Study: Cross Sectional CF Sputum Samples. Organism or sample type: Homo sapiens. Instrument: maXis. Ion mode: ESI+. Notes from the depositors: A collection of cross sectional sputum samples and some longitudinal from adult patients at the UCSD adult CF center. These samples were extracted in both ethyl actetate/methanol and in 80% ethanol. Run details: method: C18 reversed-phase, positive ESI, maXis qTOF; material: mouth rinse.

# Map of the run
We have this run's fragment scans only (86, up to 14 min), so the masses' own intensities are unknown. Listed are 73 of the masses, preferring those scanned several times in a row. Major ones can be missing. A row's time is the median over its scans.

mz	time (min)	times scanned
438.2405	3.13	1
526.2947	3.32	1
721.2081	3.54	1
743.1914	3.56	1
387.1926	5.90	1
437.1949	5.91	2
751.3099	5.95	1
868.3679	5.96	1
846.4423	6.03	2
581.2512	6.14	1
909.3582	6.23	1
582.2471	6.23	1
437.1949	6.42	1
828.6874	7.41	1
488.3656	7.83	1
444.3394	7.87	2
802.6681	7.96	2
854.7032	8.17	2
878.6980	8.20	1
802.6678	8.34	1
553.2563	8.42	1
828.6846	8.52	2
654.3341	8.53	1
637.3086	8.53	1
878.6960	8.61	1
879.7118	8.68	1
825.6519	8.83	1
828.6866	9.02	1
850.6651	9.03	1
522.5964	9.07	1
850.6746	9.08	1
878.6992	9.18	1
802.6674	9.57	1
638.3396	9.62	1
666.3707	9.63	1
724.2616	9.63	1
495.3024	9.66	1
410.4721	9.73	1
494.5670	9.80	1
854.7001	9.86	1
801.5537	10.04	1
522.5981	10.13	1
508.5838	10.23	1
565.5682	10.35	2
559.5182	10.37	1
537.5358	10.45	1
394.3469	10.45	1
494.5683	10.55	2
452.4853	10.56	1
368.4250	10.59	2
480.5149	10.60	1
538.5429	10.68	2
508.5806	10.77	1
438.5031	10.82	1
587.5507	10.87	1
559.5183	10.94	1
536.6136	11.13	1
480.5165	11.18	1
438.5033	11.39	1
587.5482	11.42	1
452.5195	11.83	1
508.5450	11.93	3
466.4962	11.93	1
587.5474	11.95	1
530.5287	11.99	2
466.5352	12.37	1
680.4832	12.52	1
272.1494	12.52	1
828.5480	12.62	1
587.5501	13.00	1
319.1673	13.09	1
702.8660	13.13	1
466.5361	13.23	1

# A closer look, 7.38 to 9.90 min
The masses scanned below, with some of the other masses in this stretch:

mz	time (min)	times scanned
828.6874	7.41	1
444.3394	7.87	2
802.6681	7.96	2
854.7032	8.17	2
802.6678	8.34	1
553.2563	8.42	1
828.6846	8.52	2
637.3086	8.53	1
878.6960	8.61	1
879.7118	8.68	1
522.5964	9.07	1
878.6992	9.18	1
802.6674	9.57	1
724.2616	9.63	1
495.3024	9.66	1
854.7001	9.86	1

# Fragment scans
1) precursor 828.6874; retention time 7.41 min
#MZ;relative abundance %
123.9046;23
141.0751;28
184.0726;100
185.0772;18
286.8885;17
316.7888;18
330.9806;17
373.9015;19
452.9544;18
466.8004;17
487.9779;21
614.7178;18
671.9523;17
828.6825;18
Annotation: [M+H]+ of PC O-40:2, C48H94NO7P (rule-based lipid annotation).
Peak assignments: 184.0726 C5H15NO4P+ | 828.6825 C48H95NO7P+ precursor

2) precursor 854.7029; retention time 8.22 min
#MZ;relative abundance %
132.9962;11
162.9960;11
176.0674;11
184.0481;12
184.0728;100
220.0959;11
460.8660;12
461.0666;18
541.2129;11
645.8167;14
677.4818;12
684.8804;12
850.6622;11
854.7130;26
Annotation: ether phosphatidylcholine; PC O-42:3; C50H96NO7P; [M+H]+. Sum composition; the individual chains are not resolved.
Peak assignments: 184.0728 C5H15NO4P+ | 220.0959 C12H14NO3+

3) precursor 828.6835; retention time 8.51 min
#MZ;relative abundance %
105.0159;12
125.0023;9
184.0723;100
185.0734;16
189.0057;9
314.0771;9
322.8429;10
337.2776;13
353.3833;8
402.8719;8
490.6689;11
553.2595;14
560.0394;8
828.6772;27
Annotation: Level 3: PC O-40:2 | C48H94NO7P | [M+H]+. Sum composition; the individual chains are not resolved.
Peak assignments: 184.0723 C5H15NO4P+ | 337.2776 C24H35N+• | 828.6772 C48H95NO7P+ precursor

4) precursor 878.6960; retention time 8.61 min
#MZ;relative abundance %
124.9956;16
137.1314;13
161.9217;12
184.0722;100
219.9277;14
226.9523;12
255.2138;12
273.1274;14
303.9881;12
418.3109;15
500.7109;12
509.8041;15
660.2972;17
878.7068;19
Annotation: Lipid: PC O-44:5 (C52H96NO7P, [M+H]+). Sum composition; the individual chains are not resolved.
Peak assignments: 137.1314 C10H17+ | 184.0722 C5H15NO4P+ | 273.1274 C20H17O+ | 878.7068 C52H97NO7P+ precursor

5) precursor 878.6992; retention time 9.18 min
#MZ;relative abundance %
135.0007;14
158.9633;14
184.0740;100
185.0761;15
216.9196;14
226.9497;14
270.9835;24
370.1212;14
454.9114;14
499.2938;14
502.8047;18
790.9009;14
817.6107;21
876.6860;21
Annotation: Level 3: PC O-44:5 | C52H96NO7P | [M+H]+. Only the total of carbons and double bonds is known.
Peak assignments: 184.0740 C5H15NO4P+

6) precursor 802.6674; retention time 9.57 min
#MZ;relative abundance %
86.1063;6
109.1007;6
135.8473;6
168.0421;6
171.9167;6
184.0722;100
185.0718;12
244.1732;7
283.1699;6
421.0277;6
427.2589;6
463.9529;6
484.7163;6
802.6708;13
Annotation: [M+H]+ of PC O-38:1, C46H92NO7P (rule-based lipid annotation). Sum composition; the individual chains are not resolved.
Peak assignments: 109.1007 C8H13+ | 168.0421 C4H11NO4P+ | 184.0722 C5H15NO4P+ | 283.1699 C19H23O2+ | 427.2589 C23H40O5P+ | 802.6708 C46H93NO7P+ precursor

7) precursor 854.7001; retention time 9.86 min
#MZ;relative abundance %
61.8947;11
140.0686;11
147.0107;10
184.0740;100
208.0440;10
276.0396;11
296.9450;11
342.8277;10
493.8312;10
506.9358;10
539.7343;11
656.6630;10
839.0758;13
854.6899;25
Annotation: [M+H]+ of PC O-42:3, C50H96NO7P (rule-based lipid annotation).
Peak assignments: 184.0740 C5H15NO4P+ | 276.0396 C10H13O7P+• | 854.6899 C50H97NO7P+ precursor

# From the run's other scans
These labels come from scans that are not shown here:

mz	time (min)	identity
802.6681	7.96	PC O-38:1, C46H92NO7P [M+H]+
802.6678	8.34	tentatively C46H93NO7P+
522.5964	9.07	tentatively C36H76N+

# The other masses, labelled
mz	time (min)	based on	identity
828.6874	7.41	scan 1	PC O-40:2, C48H94NO7P [M+H]+
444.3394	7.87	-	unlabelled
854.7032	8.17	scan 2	PC O-42:3, C50H96NO7P [M+H]+
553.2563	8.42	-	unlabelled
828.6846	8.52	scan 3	PC O-40:2, C48H94NO7P [M+H]+
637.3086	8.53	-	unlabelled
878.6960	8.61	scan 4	PC O-44:5, C52H96NO7P [M+H]+
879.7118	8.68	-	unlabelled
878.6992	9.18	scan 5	PC O-44:5, C52H96NO7P [M+H]+
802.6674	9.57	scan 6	PC O-38:1, C46H92NO7P [M+H]+
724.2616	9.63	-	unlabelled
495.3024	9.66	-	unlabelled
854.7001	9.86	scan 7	PC O-42:3, C50H96NO7P [M+H]+